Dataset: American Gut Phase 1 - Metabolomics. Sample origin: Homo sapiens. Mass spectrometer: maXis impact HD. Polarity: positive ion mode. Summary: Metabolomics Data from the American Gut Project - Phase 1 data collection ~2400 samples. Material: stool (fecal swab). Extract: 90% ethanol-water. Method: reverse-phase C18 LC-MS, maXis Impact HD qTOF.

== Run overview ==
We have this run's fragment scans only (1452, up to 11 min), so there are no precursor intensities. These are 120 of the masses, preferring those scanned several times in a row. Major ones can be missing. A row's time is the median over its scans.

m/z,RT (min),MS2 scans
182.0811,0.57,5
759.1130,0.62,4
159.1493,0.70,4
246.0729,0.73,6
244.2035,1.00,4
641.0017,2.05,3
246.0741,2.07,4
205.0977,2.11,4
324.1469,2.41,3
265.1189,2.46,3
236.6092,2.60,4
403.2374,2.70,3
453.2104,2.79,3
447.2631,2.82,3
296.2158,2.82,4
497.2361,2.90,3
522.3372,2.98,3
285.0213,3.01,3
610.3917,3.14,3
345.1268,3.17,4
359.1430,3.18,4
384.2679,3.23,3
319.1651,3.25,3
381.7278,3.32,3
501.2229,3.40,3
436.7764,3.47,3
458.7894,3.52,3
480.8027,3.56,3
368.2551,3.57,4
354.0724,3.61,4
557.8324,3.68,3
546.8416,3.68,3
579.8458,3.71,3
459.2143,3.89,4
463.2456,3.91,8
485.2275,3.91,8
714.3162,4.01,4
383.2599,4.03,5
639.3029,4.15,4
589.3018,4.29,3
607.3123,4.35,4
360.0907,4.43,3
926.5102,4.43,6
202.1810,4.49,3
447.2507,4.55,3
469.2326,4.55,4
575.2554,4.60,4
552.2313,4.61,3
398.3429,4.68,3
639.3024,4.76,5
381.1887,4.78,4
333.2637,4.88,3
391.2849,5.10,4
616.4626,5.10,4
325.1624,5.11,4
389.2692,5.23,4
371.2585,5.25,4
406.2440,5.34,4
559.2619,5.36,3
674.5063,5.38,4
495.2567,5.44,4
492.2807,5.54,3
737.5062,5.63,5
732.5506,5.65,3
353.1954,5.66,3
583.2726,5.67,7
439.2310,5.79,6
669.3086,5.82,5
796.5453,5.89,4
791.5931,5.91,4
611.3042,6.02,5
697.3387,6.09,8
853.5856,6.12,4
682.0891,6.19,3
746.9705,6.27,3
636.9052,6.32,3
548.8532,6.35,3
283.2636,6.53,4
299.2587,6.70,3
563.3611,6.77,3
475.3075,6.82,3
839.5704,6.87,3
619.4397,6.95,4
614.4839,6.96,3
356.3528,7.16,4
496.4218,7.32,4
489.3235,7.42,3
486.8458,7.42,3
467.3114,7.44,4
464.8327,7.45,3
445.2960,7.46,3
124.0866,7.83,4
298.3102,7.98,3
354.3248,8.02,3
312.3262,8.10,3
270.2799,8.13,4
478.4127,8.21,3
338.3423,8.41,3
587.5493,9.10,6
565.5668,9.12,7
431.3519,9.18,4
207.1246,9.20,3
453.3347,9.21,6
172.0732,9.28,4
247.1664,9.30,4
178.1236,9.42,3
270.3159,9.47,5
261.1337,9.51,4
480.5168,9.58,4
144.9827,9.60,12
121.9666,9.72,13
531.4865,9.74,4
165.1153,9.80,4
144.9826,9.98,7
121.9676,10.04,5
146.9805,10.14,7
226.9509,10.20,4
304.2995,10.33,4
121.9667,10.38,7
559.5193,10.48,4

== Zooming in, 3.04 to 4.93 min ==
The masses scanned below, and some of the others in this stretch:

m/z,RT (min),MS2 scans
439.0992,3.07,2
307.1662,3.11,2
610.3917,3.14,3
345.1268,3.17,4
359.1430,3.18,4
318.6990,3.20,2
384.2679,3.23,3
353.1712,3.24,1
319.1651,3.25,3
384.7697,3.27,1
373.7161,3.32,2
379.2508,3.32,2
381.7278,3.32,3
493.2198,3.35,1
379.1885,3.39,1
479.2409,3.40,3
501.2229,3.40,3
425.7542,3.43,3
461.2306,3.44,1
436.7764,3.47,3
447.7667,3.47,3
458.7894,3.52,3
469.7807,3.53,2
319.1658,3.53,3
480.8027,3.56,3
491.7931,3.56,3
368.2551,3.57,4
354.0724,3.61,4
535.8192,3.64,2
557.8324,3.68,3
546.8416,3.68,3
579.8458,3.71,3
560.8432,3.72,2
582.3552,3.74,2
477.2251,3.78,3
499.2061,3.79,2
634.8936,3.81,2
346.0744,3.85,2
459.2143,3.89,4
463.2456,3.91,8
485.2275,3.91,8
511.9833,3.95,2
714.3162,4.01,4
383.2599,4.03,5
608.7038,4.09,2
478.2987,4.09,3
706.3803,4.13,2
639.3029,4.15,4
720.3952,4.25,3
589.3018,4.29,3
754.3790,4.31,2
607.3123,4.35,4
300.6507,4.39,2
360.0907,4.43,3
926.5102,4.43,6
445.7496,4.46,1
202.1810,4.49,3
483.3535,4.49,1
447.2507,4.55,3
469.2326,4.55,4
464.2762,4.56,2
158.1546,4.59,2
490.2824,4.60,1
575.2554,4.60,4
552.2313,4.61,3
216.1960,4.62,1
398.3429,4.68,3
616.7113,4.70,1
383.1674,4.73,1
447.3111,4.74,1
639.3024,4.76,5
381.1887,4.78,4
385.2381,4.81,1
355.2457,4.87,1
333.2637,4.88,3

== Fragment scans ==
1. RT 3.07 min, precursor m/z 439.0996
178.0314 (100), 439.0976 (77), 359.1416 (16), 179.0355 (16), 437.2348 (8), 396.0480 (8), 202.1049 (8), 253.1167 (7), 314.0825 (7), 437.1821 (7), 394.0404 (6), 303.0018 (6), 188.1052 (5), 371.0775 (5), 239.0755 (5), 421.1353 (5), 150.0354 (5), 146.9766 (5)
Ion formula probably C19H23N2O6S2+.
Structure candidates for C19H22N2O6S2 [M+H]+, most likely first: CN(C)CCN1C(=O)C(OS(=O)(=O)O)C(c2ccc(O)cc2)Sc2ccccc21 (in silico): 0.08; CN(C)CCN1C(=O)C(O)C(c2ccc(OS(=O)(=O)O)cc2)Sc2ccccc21 (in silico): 0.05; none of these: 0.87
Fragment ions: m/z 178.0314 C9H8NOS+; m/z 253.1167 C12H17N2O4+ loss of C7H6O2S2; m/z 314.0825 C17H16NO3S+ loss of C2H7NO3S; m/z 359.1416 C19H23N2O3S+ loss of SO3; m/z 394.0404 C17H16NO6S2+ loss of C2H7N; m/z 439.0976 precursor

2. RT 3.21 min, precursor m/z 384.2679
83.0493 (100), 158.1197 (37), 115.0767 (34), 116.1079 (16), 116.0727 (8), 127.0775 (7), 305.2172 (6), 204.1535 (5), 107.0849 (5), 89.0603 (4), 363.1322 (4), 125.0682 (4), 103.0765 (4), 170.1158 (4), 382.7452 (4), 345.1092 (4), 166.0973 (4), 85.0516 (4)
Small ions: 107.0849 C8H11+, 83.0493 C5H7O+.

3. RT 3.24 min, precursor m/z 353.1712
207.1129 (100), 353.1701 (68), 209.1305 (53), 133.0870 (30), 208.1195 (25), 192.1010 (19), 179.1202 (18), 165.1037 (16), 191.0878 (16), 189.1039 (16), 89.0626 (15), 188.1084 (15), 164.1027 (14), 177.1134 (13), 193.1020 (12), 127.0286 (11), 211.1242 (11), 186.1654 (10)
Precursor loses C6H10O4 to 207.1129.

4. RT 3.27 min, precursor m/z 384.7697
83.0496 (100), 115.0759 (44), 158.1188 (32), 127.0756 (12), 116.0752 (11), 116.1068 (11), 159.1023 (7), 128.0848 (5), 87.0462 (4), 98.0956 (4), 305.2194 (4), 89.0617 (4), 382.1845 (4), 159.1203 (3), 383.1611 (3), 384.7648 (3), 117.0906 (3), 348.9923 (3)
Small ions: 127.0756 C7H11O2+, 115.0759 C6H11O2+, 83.0496 C5H7O+.

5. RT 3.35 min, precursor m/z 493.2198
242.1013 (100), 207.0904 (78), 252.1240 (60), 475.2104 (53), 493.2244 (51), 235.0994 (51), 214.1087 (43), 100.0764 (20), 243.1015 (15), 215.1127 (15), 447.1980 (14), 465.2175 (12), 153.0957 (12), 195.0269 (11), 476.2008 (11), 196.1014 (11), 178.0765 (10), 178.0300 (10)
Precursor loses H2O to 475.2104. Small ions: 100.0764 C5H10NO+.

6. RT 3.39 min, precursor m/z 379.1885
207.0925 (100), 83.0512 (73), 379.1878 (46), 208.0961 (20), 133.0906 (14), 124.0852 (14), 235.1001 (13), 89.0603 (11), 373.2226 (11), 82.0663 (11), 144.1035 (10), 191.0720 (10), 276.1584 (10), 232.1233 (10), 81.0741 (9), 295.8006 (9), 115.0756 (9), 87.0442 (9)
Small ions: 115.0756 C6H11O2+, 89.0603 C4H9O2+, 87.0442 C4H7O2+.

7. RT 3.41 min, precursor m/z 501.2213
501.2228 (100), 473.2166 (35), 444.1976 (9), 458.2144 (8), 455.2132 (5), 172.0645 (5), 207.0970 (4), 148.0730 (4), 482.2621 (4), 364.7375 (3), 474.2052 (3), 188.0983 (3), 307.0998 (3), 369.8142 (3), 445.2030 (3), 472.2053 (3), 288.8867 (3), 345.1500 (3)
Ion formula probably C25H30N6NaO4+. A better scan would help confirm this.

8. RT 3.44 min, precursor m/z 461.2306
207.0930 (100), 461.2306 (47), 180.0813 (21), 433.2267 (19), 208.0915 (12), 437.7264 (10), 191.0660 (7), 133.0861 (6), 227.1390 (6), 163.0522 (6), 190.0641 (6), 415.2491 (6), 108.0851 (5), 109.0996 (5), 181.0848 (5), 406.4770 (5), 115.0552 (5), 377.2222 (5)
Ion formula probably C25H29N6O3+.

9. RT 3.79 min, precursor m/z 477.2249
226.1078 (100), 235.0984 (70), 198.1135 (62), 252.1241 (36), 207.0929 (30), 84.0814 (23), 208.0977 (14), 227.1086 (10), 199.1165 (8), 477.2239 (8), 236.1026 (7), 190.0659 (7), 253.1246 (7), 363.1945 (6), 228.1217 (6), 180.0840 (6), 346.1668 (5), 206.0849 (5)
Likely formula C25H28N6O4 ([M+H]+, ion C25H29N6O4+).
Structure candidates for C25H28N6O4 [M+H]+, most likely first: O=C(O)CCCC(=O)NC1(C(=O)NCc2ccc(-c3ccccc3-c3nn[nH]n3)cc2)CCCC1 (in silico): 0.13; none of these: 0.87
Fragment ions: m/z 84.0814 C5H10N+; m/z 190.0659 C14H8N+; m/z 228.1217 C11H18NO4+; m/z 235.0984 C14H11N4+; m/z 252.1241 C14H14N5+; m/z 477.2239 precursor

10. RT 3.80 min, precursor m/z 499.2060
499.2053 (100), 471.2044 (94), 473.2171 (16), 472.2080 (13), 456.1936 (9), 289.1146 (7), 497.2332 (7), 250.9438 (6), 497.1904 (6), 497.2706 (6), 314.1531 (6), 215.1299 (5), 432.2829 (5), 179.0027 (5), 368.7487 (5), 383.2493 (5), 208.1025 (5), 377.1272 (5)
Comes out with scan 9, and together they fit one molecule, C25H28N6O4, as [M+H]+ there and [M+Na]+ here. So this ion is probably C25H28N6NaO4+.

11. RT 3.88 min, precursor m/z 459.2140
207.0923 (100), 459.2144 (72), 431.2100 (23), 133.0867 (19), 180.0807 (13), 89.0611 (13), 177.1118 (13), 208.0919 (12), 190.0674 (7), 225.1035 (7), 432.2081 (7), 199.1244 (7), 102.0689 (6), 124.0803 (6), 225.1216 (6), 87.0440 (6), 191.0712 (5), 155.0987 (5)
Small ions: 133.0867 C6H13O3+, 87.0440 C4H7O2+. Often a marker: 133.0867 (polyethylene glycol unit); isomers are possible.

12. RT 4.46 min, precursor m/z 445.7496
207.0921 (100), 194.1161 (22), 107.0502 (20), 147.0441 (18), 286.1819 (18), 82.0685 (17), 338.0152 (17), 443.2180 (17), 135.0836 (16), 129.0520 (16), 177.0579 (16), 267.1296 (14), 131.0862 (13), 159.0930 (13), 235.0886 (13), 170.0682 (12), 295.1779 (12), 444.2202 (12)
Small ions: 131.0862 C10H11+.

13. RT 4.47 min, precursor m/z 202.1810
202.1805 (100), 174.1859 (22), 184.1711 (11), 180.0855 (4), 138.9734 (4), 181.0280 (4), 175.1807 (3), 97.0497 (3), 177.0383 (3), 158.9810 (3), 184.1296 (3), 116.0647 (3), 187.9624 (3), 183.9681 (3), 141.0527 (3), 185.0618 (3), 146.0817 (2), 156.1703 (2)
Composition C11H24NO2+; not identified further. A better scan would help confirm this.

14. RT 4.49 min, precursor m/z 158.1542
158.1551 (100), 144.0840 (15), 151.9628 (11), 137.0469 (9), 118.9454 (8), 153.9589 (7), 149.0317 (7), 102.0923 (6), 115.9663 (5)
Ion formula probably C9H20NO+.

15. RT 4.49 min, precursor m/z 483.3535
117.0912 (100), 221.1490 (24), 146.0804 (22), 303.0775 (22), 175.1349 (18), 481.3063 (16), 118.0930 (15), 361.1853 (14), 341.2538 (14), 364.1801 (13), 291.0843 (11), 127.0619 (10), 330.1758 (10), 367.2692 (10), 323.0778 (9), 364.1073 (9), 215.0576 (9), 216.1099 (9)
[M+H]+ of C24H50O9; best candidate, uncertain: PPG (8), CC(O)COC(C)COC(C)COC(C)COC(C)COC(C)COC(C)COC(C)CO. Much of the strong signal is not assigned to this ion.

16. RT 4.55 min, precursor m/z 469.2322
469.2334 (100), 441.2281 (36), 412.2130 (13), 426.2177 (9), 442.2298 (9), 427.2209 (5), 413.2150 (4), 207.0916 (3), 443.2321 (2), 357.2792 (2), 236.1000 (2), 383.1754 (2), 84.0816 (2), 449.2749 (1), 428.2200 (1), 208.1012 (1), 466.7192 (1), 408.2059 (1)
Composition C25H30N6NaO2+; not identified further.

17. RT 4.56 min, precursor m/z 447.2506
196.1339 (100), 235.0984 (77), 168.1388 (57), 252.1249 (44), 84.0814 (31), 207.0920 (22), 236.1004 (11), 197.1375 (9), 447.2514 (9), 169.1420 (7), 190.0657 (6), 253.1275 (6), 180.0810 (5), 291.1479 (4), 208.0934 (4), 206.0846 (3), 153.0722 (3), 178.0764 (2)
[M+H]+ of C25H30N6O2, probably CCCCC(=O)NC1(C(=O)NCc2ccc(-c3ccccc3-c3nn[nH]n3)cc2)CCCC1. Likely class: Benzene and substituted derivatives.
Structure candidates for C25H30N6O2 [M+H]+, most likely first: CCCCC(=O)NC1(C(=O)NCc2ccc(-c3ccccc3-c3nn[nH]n3)cc2)CCCC1: 0.74; none of these: 0.26
Fragment ions: m/z 84.0814 C5H10N+; m/z 168.1388 C10H18NO+ from *C1(NC(=O)CCCC)CCCC1; m/z 180.0810 C13H10N+; m/z 190.0657 C14H8N+; m/z 196.1339 C11H18NO2+ from *C(=O)C1(NC(=O)CCCC)CCCC1; m/z 207.0920 C14H11N2+; m/z 235.0984 C14H11N4+ from *Cc1ccc(-c2ccccc2-c2nn[nH]n2)cc1; m/z 252.1249 C14H14N5+ from *NCc1ccc(-c2ccccc2-c2nn[nH]n2)cc1; m/z 291.1479 C19H19N2O+ loss of C6H12N4O; m/z 447.2514 precursor

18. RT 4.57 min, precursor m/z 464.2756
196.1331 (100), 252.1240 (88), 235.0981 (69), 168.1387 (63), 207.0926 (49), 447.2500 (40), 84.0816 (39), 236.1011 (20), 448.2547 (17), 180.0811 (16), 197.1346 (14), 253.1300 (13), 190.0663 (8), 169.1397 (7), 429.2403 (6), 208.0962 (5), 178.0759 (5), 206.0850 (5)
Elutes with scan 17, and the two masses fit one molecule, C25H30N6O2, as [M+H]+ there and [M+NH4]+ here. [M+NH4]+ of C25H30N6O2, probably CCCCC(=O)NC1(C(=O)NCc2ccc(-c3ccccc3-c3nn[nH]n3)cc2)CCCC1. Likely class: Benzene and substituted derivatives.
Structure candidates for C25H30N6O2 [M+NH4]+, most likely first: CCCCC(=O)NC1(C(=O)NCc2ccc(-c3ccccc3-c3nn[nH]n3)cc2)CCCC1: 0.73; none of these: 0.27
Fragment ions: m/z 84.0816 C5H10N+; m/z 168.1387 C10H18NO+ from *C1(NC(=O)CCCC)CCCC1; m/z 180.0811 C13H10N+; m/z 196.1331 C11H18NO2+ from *C(=O)C1(NC(=O)CCCC)CCCC1; m/z 207.0926 C14H11N2+; m/z 235.0981 C14H11N4+ from *Cc1ccc(-c2ccccc2-c2nn[nH]n2)cc1; m/z 252.1240 C14H14N5+ from *NCc1ccc(-c2ccccc2-c2nn[nH]n2)cc1; m/z 429.2403 C25H29N6O+ loss of H2O + NH3; m/z 447.2500 C25H31N6O2+ loss of NH3

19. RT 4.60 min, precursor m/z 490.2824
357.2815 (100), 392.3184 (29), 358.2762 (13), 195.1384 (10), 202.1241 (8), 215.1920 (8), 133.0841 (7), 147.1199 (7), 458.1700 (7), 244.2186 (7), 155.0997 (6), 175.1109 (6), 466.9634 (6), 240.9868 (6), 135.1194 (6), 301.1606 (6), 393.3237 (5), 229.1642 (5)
Likely formula C24H40O7S ([M+NH4]+, ion C24H44NO7S+). Likely class: Steroids and steroid derivatives.
Structure candidates for C24H40O7S [M+NH4]+, most likely first: Ursodeoxycholic acid 3-sulfate, CC(CCC(=O)O)C1CCC2C3C(O)CC4CC(OS(=O)(=O)O)CCC4(C)C3CCC12C: 0.14; none of these: 0.86
Fragment ions: m/z 147.1199 C8H19S+; m/z 175.1109 C12H15O+; m/z 195.1384 C12H19O2+; m/z 357.2815 C21H41O2S+ loss of C3H3NO5; m/z 358.2762 C20H40NO2S+ loss of C4H4O5

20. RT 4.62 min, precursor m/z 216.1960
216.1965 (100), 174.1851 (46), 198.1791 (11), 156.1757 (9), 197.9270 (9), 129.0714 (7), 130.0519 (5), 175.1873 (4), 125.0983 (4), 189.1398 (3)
Likely formula C12H25NO2 ([M+H]+, ion C12H26NO2+). Likely class: Carboxylic acids and derivatives. A better scan would help confirm this.
Structure candidates for C12H25NO2 [M+H]+, most likely first: CCCCCCCCN(CCO)C(C)=O (in silico): 0.18; none of these: 0.82
Fragment ions: m/z 174.1851 C10H24NO+ loss of C2H2O; m/z 216.1965 precursor

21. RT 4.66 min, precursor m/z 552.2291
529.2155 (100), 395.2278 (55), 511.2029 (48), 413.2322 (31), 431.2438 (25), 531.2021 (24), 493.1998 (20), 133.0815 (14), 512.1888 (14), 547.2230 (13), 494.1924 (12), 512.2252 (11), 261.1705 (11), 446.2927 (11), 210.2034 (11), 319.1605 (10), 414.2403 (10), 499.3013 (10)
Not annotated.

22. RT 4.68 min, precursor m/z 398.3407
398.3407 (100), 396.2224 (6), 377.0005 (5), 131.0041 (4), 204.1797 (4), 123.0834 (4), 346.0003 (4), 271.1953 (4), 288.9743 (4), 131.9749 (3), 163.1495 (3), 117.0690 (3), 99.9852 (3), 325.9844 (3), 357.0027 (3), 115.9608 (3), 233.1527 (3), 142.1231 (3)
Ion formula probably C27H44NO+. A better scan would help confirm this.

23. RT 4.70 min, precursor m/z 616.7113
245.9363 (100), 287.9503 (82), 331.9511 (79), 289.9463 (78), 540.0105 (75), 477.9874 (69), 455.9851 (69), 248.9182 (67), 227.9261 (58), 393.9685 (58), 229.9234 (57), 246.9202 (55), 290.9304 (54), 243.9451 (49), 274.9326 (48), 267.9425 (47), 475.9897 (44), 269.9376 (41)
Reads as inorganic or metal-containing ion. A better scan would help confirm this.

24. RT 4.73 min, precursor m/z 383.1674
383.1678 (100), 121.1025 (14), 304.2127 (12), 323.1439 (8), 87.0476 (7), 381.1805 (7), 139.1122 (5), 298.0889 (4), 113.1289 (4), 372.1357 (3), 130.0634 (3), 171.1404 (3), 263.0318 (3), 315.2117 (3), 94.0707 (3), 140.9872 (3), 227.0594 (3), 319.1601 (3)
Ion formula probably C17H28NaO8+. A better scan would help confirm this.

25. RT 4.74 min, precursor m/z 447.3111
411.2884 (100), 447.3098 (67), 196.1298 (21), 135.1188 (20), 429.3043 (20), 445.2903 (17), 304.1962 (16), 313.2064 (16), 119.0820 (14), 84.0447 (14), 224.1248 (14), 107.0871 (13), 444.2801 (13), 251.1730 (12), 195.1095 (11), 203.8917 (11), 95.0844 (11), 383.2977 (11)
Composition C27H43O5+; not identified further.

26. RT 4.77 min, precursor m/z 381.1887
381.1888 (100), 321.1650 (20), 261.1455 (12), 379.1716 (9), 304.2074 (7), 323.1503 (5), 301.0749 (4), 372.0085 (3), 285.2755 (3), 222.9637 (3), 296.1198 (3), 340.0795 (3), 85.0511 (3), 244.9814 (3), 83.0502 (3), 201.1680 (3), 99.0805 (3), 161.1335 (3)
Ion formula probably C18H30NaO7+.

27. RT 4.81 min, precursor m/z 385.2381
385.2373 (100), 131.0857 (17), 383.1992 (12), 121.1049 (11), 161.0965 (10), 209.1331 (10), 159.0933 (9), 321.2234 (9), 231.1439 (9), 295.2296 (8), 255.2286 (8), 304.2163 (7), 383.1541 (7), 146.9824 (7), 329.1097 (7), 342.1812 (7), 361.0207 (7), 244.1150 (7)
Ion formula probably C24H33O4+.

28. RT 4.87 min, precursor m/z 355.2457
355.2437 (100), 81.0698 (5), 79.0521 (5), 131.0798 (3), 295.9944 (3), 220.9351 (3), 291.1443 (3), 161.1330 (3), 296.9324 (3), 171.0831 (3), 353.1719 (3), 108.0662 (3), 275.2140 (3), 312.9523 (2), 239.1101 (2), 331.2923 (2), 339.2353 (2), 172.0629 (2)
Composition C18H36NaO5+; not identified further. This ion alone may not settle the call.

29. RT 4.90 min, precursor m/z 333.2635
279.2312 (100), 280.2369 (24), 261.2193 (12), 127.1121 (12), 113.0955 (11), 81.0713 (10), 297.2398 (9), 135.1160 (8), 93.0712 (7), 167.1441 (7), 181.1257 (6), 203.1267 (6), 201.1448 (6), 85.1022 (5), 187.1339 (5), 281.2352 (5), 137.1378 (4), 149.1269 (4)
Likely formula C18H36O5 ([M+H]+, ion C18H37O5+). A better scan would help confirm this.
Fragment ions: m/z 113.0955 C7H13O+; m/z 127.1121 C8H15O+; m/z 135.1160 C10H15+; m/z 203.1267 C10H19O4+ loss of C8H18O; m/z 261.2193 C18H29O+; m/z 279.2312 C18H31O2+ loss of 3 H2O

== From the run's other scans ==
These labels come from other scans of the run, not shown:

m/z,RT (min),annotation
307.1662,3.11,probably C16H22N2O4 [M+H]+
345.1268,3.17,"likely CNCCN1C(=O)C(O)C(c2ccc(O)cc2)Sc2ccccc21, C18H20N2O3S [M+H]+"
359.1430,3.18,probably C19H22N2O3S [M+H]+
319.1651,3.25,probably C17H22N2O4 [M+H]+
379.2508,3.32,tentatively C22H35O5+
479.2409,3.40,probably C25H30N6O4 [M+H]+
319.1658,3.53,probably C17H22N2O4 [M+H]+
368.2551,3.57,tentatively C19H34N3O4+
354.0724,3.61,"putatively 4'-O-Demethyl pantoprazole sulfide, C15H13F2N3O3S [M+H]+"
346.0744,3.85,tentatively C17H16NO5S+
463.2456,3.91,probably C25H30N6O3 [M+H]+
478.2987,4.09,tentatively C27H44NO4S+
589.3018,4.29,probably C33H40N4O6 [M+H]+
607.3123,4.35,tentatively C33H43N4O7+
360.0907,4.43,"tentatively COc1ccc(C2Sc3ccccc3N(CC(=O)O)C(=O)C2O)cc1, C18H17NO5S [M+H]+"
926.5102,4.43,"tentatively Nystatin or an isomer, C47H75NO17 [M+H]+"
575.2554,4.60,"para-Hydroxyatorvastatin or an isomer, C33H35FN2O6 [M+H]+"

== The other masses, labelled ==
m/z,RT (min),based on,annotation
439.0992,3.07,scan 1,tentatively C19H23N2O6S2+
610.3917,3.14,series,"likely a PEG-type polymer or detergent, one of a series with steps of C2H4O"
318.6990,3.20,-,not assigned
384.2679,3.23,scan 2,not assigned
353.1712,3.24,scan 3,not assigned
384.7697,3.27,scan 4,not assigned
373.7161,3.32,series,"likely a PEG-type polymer or detergent, one of a series with steps of C2H4O"
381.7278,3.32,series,"likely a PEG-type polymer or detergent, one of a series with steps of C2H4O"
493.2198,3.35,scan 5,not assigned
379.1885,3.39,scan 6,not assigned
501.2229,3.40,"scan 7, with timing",probably [M+Na]+ of the molecule that gives 479.2409 (C25H30N6O4)
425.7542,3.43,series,"likely a PEG-type polymer or detergent, one of a series with steps of C2H4O"
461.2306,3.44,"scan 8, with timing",probably [M+H-H2O]+ of the molecule that gives 479.2409 (C25H30N6O4)
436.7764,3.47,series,"likely a PEG-type polymer or detergent, one of a series with steps of C2H4O"
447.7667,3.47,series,"likely a PEG-type polymer or detergent, one of a series with steps of C2H4O"
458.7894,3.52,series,"likely a PEG-type polymer or detergent, one of a series with steps of C2H4O"
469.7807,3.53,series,"likely a PEG-type polymer or detergent, one of a series with steps of C2H4O"
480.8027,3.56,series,"likely a PEG-type polymer or detergent, one of a series with steps of C2H4O"
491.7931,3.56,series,"likely a PEG-type polymer or detergent, one of a series with steps of C2H4O"
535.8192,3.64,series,"likely a PEG-type polymer or detergent, one of a series with steps of C2H4O"
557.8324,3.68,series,"likely a PEG-type polymer or detergent, one of a series with steps of C2H4O"
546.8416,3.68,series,"likely a PEG-type polymer or detergent, one of a series with steps of C2H4O"
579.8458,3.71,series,"likely a PEG-type polymer or detergent, one of a series with steps of C2H4O"
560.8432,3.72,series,"likely a PEG-type polymer or detergent, one of a series with steps of C2H4O"
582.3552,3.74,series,"likely a PEG-type polymer or detergent, one of a series with steps of C2H4O"
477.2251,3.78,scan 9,probably C25H28N6O4 [M+H]+
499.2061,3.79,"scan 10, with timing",probably [M+Na]+ of the molecule that gives 477.2251 (C25H28N6O4)
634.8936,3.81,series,"likely a PEG-type polymer or detergent, one of a series with steps of C2H4O"
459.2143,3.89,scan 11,not assigned
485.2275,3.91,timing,probably [M+Na]+ of the molecule that gives 463.2456 (C25H30N6O3)
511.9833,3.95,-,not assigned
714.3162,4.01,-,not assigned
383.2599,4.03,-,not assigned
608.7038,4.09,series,"likely a PEG-type polymer or detergent, one of a series with steps of C2H4O"
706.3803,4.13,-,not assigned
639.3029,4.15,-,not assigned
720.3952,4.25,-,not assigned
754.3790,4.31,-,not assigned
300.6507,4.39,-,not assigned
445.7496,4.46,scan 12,not assigned
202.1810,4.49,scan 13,probably C11H24NO2+
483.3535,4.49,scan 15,"tentatively PPG (8), C24H50O9 [M+H]+ (the spectrum may be mixed), usually a lab contaminant"
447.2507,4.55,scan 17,"likely CCCCC(=O)NC1(C(=O)NCc2ccc(-c3ccccc3-c3nn[nH]n3)cc2)CCCC1, C25H30N6O2 [M+H]+"
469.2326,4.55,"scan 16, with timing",probably [M+Na]+ of the molecule that gives 447.2507 (C25H30N6O2)
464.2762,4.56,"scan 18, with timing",probably [M+NH4]+ of the molecule that gives 447.2507 (C25H30N6O2)
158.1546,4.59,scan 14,tentatively C9H20NO+
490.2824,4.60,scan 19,probably C24H40O7S [M+NH4]+
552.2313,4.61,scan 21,not assigned
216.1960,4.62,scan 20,probably C12H25NO2 [M+H]+
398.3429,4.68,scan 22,tentatively C27H44NO+
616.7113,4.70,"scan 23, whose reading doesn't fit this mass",not assigned
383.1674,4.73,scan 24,tentatively C17H28NaO8+
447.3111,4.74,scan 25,probably C27H43O5+
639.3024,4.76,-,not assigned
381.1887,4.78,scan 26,tentatively C18H30NaO7+
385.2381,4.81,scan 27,tentatively C24H33O4+
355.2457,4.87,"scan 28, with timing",probably [M+Na]+ of the molecule that gives 333.2637 (C18H36O5)
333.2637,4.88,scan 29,probably C18H36O5 [M+H]+

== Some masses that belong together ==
- At 3.40 min, 3 masses probably come from one molecule, C25H30N6O4: 479.2409 [M+H]+, 501.2229 [M+Na]+ and 461.2306 [M+H-H2O]+.
- At 3.78 min, 2 masses probably come from one molecule, C25H28N6O4: 477.2251 [M+H]+ and 499.2061 [M+Na]+.
- At 3.91 min, 2 masses probably come from one molecule, C25H30N6O3: 463.2456 [M+H]+ and 485.2275 [M+Na]+.
- At 4.55 min, 3 masses probably come from one molecule, likely CCCCC(=O)NC1(C(=O)NCc2ccc(-c3ccccc3-c3nn[nH]n3)cc2)CCCC1 (C25H30N6O2): 447.2507 [M+H]+, 469.2326 [M+Na]+ and 464.2762 [M+NH4]+.
- At 4.88 min, 2 masses probably come from one molecule, C18H36O5: 333.2637 [M+H]+ and 355.2457 [M+Na]+.